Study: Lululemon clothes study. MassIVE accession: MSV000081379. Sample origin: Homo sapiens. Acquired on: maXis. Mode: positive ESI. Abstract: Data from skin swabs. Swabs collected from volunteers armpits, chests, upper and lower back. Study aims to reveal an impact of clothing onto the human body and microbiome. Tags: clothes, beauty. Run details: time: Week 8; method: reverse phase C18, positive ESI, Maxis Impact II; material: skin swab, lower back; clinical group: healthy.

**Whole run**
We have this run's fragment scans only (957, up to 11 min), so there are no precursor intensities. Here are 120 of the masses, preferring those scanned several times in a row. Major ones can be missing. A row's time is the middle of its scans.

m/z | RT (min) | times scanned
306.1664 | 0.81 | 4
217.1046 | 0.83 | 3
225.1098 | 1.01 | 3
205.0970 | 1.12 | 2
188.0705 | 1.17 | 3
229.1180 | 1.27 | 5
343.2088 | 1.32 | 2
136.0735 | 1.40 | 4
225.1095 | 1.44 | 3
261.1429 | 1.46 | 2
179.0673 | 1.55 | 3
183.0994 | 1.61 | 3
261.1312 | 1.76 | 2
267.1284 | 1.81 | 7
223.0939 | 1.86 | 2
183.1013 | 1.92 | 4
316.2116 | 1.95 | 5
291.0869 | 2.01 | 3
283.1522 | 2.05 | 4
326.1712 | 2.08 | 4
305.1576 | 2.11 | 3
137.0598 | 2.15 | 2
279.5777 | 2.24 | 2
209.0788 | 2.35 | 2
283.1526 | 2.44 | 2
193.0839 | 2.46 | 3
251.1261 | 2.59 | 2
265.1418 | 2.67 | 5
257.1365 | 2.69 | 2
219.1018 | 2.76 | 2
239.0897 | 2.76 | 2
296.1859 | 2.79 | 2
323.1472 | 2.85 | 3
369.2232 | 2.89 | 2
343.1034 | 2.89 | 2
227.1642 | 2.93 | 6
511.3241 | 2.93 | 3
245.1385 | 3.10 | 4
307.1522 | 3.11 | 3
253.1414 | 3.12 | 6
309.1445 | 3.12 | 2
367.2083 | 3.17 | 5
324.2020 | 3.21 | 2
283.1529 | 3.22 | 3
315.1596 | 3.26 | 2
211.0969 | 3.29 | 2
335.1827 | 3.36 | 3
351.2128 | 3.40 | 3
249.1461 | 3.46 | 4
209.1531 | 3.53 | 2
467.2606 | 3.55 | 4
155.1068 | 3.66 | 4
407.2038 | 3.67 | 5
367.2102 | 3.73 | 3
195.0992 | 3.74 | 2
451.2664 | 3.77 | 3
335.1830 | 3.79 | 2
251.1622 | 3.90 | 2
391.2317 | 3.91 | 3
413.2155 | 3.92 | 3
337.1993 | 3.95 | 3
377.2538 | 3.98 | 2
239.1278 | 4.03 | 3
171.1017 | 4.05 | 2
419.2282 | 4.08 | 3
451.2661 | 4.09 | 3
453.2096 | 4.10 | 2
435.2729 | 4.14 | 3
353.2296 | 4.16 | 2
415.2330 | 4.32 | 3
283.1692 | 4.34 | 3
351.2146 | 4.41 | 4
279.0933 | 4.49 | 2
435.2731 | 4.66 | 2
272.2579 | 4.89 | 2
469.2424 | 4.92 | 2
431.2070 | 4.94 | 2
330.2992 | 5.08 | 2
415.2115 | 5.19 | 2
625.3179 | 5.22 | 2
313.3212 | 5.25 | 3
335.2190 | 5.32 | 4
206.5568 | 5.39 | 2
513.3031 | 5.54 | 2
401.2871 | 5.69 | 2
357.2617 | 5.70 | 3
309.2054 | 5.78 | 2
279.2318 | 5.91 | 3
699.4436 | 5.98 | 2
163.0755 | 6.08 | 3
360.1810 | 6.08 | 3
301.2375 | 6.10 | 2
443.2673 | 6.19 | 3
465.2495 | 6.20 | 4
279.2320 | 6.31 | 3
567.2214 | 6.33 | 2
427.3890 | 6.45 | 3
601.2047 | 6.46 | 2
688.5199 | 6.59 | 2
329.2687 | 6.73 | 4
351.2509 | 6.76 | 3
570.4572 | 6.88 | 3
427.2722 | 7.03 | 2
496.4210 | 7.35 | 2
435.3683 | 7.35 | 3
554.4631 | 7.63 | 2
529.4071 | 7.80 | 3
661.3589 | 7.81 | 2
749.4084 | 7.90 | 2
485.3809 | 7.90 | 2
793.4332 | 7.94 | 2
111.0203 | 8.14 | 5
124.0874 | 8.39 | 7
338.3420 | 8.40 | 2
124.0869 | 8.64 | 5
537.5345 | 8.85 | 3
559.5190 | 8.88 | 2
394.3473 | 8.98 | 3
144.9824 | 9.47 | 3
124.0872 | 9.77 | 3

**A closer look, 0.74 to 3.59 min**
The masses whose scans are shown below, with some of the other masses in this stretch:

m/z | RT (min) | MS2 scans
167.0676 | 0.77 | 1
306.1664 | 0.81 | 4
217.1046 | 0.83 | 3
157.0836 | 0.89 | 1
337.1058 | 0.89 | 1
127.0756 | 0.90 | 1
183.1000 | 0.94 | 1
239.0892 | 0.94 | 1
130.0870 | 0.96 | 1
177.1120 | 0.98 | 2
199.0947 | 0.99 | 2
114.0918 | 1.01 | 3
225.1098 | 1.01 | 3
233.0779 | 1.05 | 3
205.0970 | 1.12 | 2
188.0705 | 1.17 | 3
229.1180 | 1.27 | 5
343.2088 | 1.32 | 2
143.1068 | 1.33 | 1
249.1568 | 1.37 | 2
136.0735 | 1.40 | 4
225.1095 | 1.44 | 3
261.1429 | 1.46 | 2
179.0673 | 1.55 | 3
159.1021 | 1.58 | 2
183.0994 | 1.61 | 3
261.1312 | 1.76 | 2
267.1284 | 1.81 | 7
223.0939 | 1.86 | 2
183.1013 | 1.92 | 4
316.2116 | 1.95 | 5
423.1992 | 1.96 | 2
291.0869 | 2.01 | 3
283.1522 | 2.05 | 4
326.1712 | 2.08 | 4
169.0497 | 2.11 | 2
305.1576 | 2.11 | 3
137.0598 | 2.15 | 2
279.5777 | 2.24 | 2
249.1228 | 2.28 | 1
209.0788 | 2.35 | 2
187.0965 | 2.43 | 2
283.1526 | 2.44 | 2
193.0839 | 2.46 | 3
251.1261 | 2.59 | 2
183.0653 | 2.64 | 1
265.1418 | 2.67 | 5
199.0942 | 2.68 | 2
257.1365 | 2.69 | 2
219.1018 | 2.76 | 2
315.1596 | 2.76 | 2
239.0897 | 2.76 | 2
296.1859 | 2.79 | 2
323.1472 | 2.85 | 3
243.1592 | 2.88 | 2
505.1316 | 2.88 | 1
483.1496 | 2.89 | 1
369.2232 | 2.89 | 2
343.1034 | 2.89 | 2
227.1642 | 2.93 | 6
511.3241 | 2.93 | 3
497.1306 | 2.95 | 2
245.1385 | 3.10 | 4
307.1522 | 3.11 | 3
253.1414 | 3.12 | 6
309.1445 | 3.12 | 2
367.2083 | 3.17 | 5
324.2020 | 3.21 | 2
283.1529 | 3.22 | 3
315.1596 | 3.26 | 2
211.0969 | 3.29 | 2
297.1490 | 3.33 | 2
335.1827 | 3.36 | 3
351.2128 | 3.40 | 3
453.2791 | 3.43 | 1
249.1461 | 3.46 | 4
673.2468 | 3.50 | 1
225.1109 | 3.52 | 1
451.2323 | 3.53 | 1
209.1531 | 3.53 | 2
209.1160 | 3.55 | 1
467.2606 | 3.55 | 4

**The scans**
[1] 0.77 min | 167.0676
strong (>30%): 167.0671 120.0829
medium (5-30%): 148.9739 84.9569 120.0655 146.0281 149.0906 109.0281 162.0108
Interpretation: Best ion formula, uncertain: C7H12NaO3+. Another ion of the same compound would help confirm this.

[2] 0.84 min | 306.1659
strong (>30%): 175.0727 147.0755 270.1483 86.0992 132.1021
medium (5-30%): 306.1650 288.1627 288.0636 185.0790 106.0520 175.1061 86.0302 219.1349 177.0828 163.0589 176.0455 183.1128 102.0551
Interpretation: Best ion formula, uncertain: C12H24N3O6+. This scan alone may not settle the call.
Structure candidates for C12H23N3O6 [M+H]+, most likely first: Leu-Ser-Ser, CC(C)CC(N)C(=O)NC(CO)C(=O)NC(CO)C(=O)O, p=0.13; Ser-Ser-Ile, CCC(C)C(NC(=O)C(CO)NC(=O)C(N)CO)C(=O)O, p=0.10; Ser-Ser-Leu, CC(C)CC(NC(=O)C(CO)NC(=O)C(N)CO)C(=O)O, p=0.10; Ser-Leu-Ser, CC(C)CC(NC(=O)C(N)CO)C(=O)NC(CO)C(=O)O, p=0.03; something else, p=0.64
Peaks: 102.0551 C4H8NO2+; 132.1021 C6H14NO2+; 147.0755 C5H11N2O3+; 175.0727 C6H11N2O4+; 175.1061 C7H15N2O3+; 183.1128 C9H15N2O2+; 219.1349 C9H19N2O4+; 306.1650 C12H24N3O6+ (precursor)

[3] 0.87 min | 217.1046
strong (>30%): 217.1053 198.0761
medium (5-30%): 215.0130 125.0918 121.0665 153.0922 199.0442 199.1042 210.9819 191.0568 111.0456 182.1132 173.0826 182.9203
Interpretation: Best ion formula, uncertain: C10H17O5+. This scan alone may not settle the call.

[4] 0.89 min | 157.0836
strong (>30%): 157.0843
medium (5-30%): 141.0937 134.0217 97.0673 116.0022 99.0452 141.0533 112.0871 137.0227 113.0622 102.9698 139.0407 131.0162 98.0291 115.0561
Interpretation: Best ion formula, uncertain: C6H14NaO3+. This scan alone may not settle the call.

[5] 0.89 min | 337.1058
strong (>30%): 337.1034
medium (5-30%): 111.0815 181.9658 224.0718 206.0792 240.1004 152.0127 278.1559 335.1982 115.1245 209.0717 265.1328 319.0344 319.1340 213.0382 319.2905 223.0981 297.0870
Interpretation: Best ion formula, uncertain: C18H18NaO5+. Another ion of the same compound would help confirm this. Some main peaks are unassigned, so the spectrum may be mixed.

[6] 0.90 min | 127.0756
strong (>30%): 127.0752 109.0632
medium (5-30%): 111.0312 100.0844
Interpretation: Likely formula C7H10O2 ([M+H]+, ion C7H11O2+).

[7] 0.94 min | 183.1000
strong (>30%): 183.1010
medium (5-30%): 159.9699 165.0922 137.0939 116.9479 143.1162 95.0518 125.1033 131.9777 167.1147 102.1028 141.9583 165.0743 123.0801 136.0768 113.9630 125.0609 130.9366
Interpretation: Best ion formula, uncertain: C10H15O3+. May be an in-source fragment.

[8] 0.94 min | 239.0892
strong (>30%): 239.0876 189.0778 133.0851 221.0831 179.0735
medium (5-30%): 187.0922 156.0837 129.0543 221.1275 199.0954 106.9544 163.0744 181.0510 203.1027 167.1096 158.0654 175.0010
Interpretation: Best ion formula, uncertain: C10H16NaO5+. Another ion of the same compound would help confirm this.

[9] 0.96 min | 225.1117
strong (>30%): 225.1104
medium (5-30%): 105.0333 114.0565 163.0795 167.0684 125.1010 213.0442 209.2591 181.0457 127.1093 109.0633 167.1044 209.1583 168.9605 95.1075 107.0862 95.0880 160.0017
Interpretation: Low-mass fragments fit 107.0862 C8H11+.

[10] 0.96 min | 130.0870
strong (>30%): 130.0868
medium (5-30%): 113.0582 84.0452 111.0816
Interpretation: Likely formula C6H11NO2 ([M+H]+, ion C6H12NO2+).
Structure candidates for C6H11NO2 [M+H]+, most likely first: 4-ethoxy-4-methylazetidin-2-one, CCOC1(C)CC(=O)N1, p=0.07; 4-(1-aminoethyl)oxolan-2-one, CC(N)C1COC(=O)C1, p=0.07; ethyl 2-aminocyclopropane-1-carboxylate, CCOC(=O)C1CC1N, p=0.04; something else, p=0.82
Peaks: 84.0452 C4H6NO+; 113.0582 C6H9O2+; 130.0868 C6H12NO2+ (precursor)

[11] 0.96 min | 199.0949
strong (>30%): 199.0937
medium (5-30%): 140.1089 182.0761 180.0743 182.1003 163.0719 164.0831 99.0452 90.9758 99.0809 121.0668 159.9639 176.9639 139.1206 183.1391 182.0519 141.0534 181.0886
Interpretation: The ion is C8H16NaO4+. Another ion of the same compound would help confirm this.

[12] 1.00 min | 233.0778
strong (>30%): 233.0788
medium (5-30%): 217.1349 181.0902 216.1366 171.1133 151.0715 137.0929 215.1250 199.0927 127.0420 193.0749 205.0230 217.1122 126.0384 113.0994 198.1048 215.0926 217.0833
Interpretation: Best ion formula, uncertain: C11H14NaO4+. Another ion of the same compound would help confirm this.

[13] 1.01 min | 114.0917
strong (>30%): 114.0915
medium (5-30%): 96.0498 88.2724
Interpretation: The ion is C6H12NO+. This scan alone may not settle the call.

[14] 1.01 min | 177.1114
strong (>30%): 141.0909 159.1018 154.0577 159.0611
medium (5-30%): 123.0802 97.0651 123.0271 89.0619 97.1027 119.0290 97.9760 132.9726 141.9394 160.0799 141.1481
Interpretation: Best ion formula, uncertain: C8H17O4+.
Structure candidates for C8H16O4 [M+H]+, most likely first: 2-(hydroxymethyl)-2,4,5-trimethyloxolane-3,4-diol, CC1OC(C)(CO)C(O)C1(C)O, p=0.04; 2,3,5,6-tetramethyl-1,4-dioxane-2,5-diol, CC1OC(C)(O)C(C)OC1(C)O, p=0.04; 2,6,7-trihydroxyoctan-3-one, CC(O)C(=O)CCC(O)C(C)O, p=0.03; something else, p=0.89
Peaks: 97.0651 C6H9O+; 97.1027 C7H13+; 123.0802 C8H11O+; 141.0909 C8H13O2+; 159.1018 C8H15O3+

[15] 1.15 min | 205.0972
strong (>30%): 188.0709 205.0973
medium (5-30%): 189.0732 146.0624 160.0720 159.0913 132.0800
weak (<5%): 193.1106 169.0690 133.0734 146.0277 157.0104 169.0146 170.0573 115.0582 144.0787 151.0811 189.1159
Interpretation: [M+H]+ of C11H12N2O2, probably Tryptophan, NC(Cc1c[nH]c2ccccc12)C(=O)O. Class: Indoles and derivatives. This scan alone may not settle the call.
Structure candidates for C11H12N2O2 [M+H]+, most likely first: Tryptophan, NC(Cc1c[nH]c2ccccc12)C(=O)O, p=0.87; something else, p=0.13
Peaks: 132.0800 C9H10N+ (piece *Cc1c[nH]c2ccccc12); 159.0913 C10H11N2+ tryptophan immonium; 188.0709 C11H10NO2+; 205.0973 C11H13N2O2+ (precursor)

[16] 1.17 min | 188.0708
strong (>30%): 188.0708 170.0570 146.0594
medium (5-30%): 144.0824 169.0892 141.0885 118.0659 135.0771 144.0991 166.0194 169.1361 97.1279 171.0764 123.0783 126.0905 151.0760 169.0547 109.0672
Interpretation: Comes out with scan 15, and together they fit one molecule, C11H12N2O2, as [M+H]+ there and [M+H-NH3]+ here. So this ion is probably C11H10NO2+.

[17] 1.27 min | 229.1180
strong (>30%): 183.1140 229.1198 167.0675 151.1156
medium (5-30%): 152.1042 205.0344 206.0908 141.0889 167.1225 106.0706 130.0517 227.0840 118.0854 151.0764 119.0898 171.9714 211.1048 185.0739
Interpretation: Best ion formula, uncertain: C10H17N2O4+.

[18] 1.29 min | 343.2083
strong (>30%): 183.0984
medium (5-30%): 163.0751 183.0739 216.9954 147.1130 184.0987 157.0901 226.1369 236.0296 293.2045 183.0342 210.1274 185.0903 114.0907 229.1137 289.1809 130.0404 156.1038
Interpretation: The ion is C16H32NaO6+. This scan alone may not settle the call.

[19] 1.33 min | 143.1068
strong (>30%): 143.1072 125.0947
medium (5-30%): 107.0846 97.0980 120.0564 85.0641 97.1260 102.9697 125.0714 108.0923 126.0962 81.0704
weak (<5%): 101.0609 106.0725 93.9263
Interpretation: Likely formula C8H14O2 ([M+H]+, ion C8H15O2+).
Structure candidates for C8H14O2 [M+H]+, most likely first: CCCC1CCCC(=O)O1, p=0.39; 4-(2-methylpropyl)oxolan-2-one, CC(C)CC1COC(=O)C1, p=0.11; 4-butyloxolan-2-one, CCCCC1COC(=O)C1, p=0.04; gamma-Octanolactone, CCCCC1CCC(=O)O1, p=0.03; something else, p=0.43
Peaks: 81.0704 C6H9+; 85.0641 C5H9O+; 101.0609 C5H9O2+; 107.0846 C8H11+; 125.0947 C8H13O+; 143.1072 C8H15O2+ (precursor)

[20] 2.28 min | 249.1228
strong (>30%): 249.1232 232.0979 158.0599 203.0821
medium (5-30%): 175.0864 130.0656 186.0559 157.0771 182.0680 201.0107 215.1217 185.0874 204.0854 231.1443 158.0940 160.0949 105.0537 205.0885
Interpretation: Best ion formula, uncertain: C13H17N2O3+.
Structure candidates for C13H16N2O3 [M+H]+, most likely first: ethyl (2S)-2-amino-3-(5-hydroxy-1H-indol-3-yl)propanoate, CCOC(=O)C(N)Cc1c[nH]c2ccc(O)cc12, p=0.09; CCOC(=O)C(N)Cc1c[nH]c2cc(O)ccc12 (in silico), p=0.05; CCOC(=O)C(N)Cc1c[nH]c2c(O)cccc12 (in silico), p=0.04; ethyl 2-amino-3-(4-hydroxy-1H-indol-3-yl)propanoate, CCOC(=O)C(N)Cc1c[nH]c2cccc(O)c12, p=0.04; something else, p=0.78
Peaks: 105.0537 C4H9O3+; 130.0656 C9H8N+; 157.0771 C10H9N2+; 158.0599 C10H8NO+; 175.0864 C10H11N2O+; 186.0559 C11H8NO2+; 203.0821 C11H11N2O2+; 232.0979 C13H14NO3+; 249.1232 C13H17N2O3+ (precursor)

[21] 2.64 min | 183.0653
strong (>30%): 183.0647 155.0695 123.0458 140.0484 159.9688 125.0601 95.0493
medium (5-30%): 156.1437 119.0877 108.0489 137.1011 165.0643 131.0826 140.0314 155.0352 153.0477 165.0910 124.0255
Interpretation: Likely formula C9H10O4 ([M+H]+, ion C9H11O4+).
Structure candidates for C9H10O4 [M+H]+, most likely first: Syringaldehyde, COc1cc(C=O)cc(OC)c1O, p=0.32; 4,5-dihydroxy-2-methoxy-3-methylbenzaldehyde, COc1c(C=O)cc(O)c(O)c1C, p=0.07; 2,5-dihydroxy-4-methoxy-3-methylbenzaldehyde, COc1c(O)cc(C=O)c(O)c1C, p=0.05; something else, p=0.56
Peaks: 95.0493 C6H7O+; 123.0458 C7H7O2+; 125.0601 C7H9O2+; 155.0352 C7H7O4+; 155.0695 C8H11O3+; 183.0647 C9H11O4+ (precursor)

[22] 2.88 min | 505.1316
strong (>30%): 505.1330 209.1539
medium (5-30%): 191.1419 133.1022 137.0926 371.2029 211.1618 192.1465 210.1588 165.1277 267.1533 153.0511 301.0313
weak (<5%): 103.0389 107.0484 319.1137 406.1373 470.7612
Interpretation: [M+Na]+ of C22H26O12; a weak lead is 4-Hydroxy-2-methoxyphenol 1-O-(6-O-syringoyl)glucoside, COc1cc(O)ccc1OC1OC(COC(=O)c2cc(OC)c(O)c(OC)c2)C(O)C(O)C1O or something close to it. Class: Tannins. Another ion of the same compound would help confirm this.
Peaks: 103.0389 C4H7O3+; 133.1022 C10H13+; 137.0926 C7H14NaO+; 153.0511 C6H10NaO3+; 165.1277 C11H17O+; 209.1539 C13H21O2+; 319.1137 C15H20NaO6+; 505.1330 C22H26NaO12+ (precursor)

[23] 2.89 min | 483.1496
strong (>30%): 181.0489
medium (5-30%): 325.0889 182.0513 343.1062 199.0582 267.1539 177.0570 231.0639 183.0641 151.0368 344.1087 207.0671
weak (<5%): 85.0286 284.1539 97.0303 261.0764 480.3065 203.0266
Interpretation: Appears at about the same time as scan 22, and together they fit one molecule, C22H26O12, as [M+Na]+ there and [M+H]+ here. That would make the ion C22H27O12+.
Structure candidates for C22H26O12 [M+H]+, most likely first: 4-Hydroxy-2-methoxyphenol 1-O-(6-O-syringoyl)glucoside, COc1cc(O)ccc1OC1OC(COC(=O)c2cc(OC)c(O)c(OC)c2)C(O)C(O)C1O, p=0.19; COc1cc(OC2OC(COC(=O)c3cc(OC)c(O)c(OC)c3)C(O)C(O)C2O)ccc1O, p=0.11; something else, p=0.70
Peaks: 85.0286 C4H5O2+; 97.0303 C5H5O2+; 181.0489 C9H9O4+; 183.0641 C9H11O4+; 199.0582 C9H11O5+; 207.0671 C11H11O4+; 231.0639 C13H11O4+; 261.0764 C14H13O5+; 325.0889 C15H17O8+; 343.1062 C15H19O9+

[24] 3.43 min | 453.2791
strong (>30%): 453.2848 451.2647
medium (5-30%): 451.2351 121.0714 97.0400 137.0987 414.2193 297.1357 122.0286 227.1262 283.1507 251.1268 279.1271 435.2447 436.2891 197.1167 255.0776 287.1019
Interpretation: Unknown.

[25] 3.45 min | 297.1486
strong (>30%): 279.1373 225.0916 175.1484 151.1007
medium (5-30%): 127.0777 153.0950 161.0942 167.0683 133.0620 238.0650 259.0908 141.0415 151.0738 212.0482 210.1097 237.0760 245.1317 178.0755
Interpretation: Best ion formula, uncertain: C19H21O3+. Some main peaks are unassigned, so the spectrum may be mixed.

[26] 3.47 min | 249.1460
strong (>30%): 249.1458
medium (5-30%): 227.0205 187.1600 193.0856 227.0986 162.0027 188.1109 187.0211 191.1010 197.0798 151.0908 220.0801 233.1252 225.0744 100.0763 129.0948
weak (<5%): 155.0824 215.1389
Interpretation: The ion is C13H22NaO3+. Another ion of the same compound would help confirm this.

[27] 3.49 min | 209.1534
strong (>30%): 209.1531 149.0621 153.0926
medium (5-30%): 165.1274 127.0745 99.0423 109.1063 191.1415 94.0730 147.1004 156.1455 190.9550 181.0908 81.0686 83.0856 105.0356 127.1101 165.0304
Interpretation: Best ion formula, uncertain: C13H21O2+.

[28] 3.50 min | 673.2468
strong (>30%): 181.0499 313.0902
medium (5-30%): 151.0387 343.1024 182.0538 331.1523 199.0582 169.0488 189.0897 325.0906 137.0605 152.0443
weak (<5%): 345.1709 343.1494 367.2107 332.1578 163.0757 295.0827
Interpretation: Likely formula C34H40O14 ([M+H]+, ion C34H41O14+).
Peaks: 137.0605 C8H9O2+; 151.0387 C8H7O3+; 163.0757 C10H11O2+; 169.0488 C8H9O4+; 181.0499 C9H9O4+; 189.0897 C12H13O2+; 199.0582 C9H11O5+; 295.0827 C14H15O7+; 313.0902 C14H17O8+; 325.0906 C15H17O8+; 331.1523 C19H23O5+; 343.1024 C15H19O9+; 343.1494 C27H19+; 345.1709 C20H25O5+; 367.2107 C20H31O6+

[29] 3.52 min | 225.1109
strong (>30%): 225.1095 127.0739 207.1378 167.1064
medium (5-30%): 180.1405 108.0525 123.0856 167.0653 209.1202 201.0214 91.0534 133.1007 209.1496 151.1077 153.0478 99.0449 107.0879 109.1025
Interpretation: Best ion formula, uncertain: C12H17O4+. Another ion of the same compound would help confirm this.

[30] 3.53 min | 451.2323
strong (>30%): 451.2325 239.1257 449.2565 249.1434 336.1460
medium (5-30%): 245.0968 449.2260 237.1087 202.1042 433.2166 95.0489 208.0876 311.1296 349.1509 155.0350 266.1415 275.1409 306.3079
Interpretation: Best ion formula, uncertain: C24H35O8+. Another ion of the same compound would help confirm this.

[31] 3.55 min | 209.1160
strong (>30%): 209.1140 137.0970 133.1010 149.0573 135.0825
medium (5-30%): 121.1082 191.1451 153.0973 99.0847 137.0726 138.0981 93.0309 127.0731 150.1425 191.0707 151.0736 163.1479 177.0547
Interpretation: Unknown.

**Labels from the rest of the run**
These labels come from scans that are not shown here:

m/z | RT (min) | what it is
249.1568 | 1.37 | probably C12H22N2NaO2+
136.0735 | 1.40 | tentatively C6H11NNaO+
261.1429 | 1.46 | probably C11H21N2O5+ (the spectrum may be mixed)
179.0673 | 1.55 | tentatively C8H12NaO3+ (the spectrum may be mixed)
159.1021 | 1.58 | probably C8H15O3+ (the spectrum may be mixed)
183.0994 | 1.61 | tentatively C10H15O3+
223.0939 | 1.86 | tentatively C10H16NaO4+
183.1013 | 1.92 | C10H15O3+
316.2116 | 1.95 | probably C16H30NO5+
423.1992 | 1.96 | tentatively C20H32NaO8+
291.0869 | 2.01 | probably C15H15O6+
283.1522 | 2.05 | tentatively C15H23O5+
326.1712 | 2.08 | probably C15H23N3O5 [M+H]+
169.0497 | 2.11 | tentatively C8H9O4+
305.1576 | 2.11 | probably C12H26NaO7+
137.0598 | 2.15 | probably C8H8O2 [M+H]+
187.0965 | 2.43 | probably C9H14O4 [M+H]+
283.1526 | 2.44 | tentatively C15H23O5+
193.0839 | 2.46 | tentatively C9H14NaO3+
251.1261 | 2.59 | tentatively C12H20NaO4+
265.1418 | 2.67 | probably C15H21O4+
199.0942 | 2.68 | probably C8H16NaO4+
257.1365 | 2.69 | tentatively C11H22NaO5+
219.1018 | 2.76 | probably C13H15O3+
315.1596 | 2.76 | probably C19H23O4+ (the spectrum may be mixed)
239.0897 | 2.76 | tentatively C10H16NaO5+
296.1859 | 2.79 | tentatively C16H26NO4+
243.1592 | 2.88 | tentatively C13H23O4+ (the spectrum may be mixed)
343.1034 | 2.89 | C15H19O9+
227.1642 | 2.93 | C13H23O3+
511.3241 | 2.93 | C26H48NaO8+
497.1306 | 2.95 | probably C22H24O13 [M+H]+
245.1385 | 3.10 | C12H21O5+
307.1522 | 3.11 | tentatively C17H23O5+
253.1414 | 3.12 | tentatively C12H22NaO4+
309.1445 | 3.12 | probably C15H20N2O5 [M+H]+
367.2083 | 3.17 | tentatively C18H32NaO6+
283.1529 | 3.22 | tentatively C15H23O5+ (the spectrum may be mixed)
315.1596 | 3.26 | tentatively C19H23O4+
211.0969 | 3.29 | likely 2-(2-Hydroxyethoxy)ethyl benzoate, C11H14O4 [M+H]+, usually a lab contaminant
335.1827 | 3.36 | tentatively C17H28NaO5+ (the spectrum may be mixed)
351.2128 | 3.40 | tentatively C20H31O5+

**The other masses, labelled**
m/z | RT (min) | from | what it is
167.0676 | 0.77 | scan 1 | tentatively C7H12NaO3+
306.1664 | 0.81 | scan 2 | tentatively C12H24N3O6+
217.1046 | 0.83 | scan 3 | tentatively C10H17O5+
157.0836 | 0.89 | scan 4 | tentatively C6H14NaO3+
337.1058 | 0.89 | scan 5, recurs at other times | tentatively C18H18NaO5+ (the spectrum may be mixed) (perhaps background, or a peak's tail)
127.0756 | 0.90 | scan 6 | probably C7H10O2 [M+H]+
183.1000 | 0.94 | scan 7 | tentatively C10H15O3+
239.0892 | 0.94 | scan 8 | tentatively C10H16NaO5+
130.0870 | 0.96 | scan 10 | probably C6H11NO2 [M+H]+
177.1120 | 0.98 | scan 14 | tentatively C8H17O4+
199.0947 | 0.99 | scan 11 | probably C8H16NaO4+
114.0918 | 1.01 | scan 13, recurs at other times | probably C6H12NO+ (perhaps background, or a peak's tail)
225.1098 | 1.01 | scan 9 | unknown
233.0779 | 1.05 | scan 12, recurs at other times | tentatively C11H14NaO4+ (perhaps background, or a peak's tail)
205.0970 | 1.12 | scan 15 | likely Tryptophan, C11H12N2O2 [M+H]+
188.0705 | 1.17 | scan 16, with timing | probably [M+H-NH3]+ of the molecule that gives 205.0970 (likely Tryptophan)
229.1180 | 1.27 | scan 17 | tentatively C10H17N2O4+
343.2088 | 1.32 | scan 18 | probably C16H32NaO6+
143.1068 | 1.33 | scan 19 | probably C8H14O2 [M+H]+
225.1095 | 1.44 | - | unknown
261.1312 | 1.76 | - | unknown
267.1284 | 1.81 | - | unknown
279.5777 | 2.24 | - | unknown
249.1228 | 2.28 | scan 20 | tentatively C13H17N2O3+
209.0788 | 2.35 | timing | probably [M+Na]+ of the molecule that gives 187.0965 (C9H14O4)
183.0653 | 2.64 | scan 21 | probably C9H10O4 [M+H]+
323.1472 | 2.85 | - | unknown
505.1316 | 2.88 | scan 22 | tentatively 4-Hydroxy-2-methoxyphenol 1-O-(6-O-syringoyl)glucoside or an isomer, C22H26O12 [M+Na]+
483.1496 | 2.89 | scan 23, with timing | probably [M+H]+ of the molecule that gives 505.1316 (C22H26O12)
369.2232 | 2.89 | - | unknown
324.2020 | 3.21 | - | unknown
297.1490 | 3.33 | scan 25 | tentatively C19H21O3+ (the spectrum may be mixed)
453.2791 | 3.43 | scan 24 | unknown
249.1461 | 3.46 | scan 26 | probably C13H22NaO3+
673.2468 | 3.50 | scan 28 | probably C34H40O14 [M+H]+
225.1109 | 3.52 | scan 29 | tentatively C12H17O4+
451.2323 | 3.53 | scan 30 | tentatively C24H35O8+
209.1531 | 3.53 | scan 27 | tentatively C13H21O2+
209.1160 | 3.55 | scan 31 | unknown
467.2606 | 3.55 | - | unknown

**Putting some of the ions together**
- At 1.12 min, 2 masses probably come from one molecule, likely Tryptophan (C11H12N2O2): 205.0970 [M+H]+ and 188.0705 [M+H-NH3]+.
- At 2.43 min, 2 masses probably come from one molecule, C9H14O4: 187.0965 [M+H]+ and 209.0788 [M+Na]+.
- At 2.88 min, 2 masses probably come from one molecule, tentatively 4-Hydroxy-2-methoxyphenol 1-O-(6-O-syringoyl)glucoside or an isomer (C22H26O12): 505.1316 [M+Na]+ and 483.1496 [M+H]+.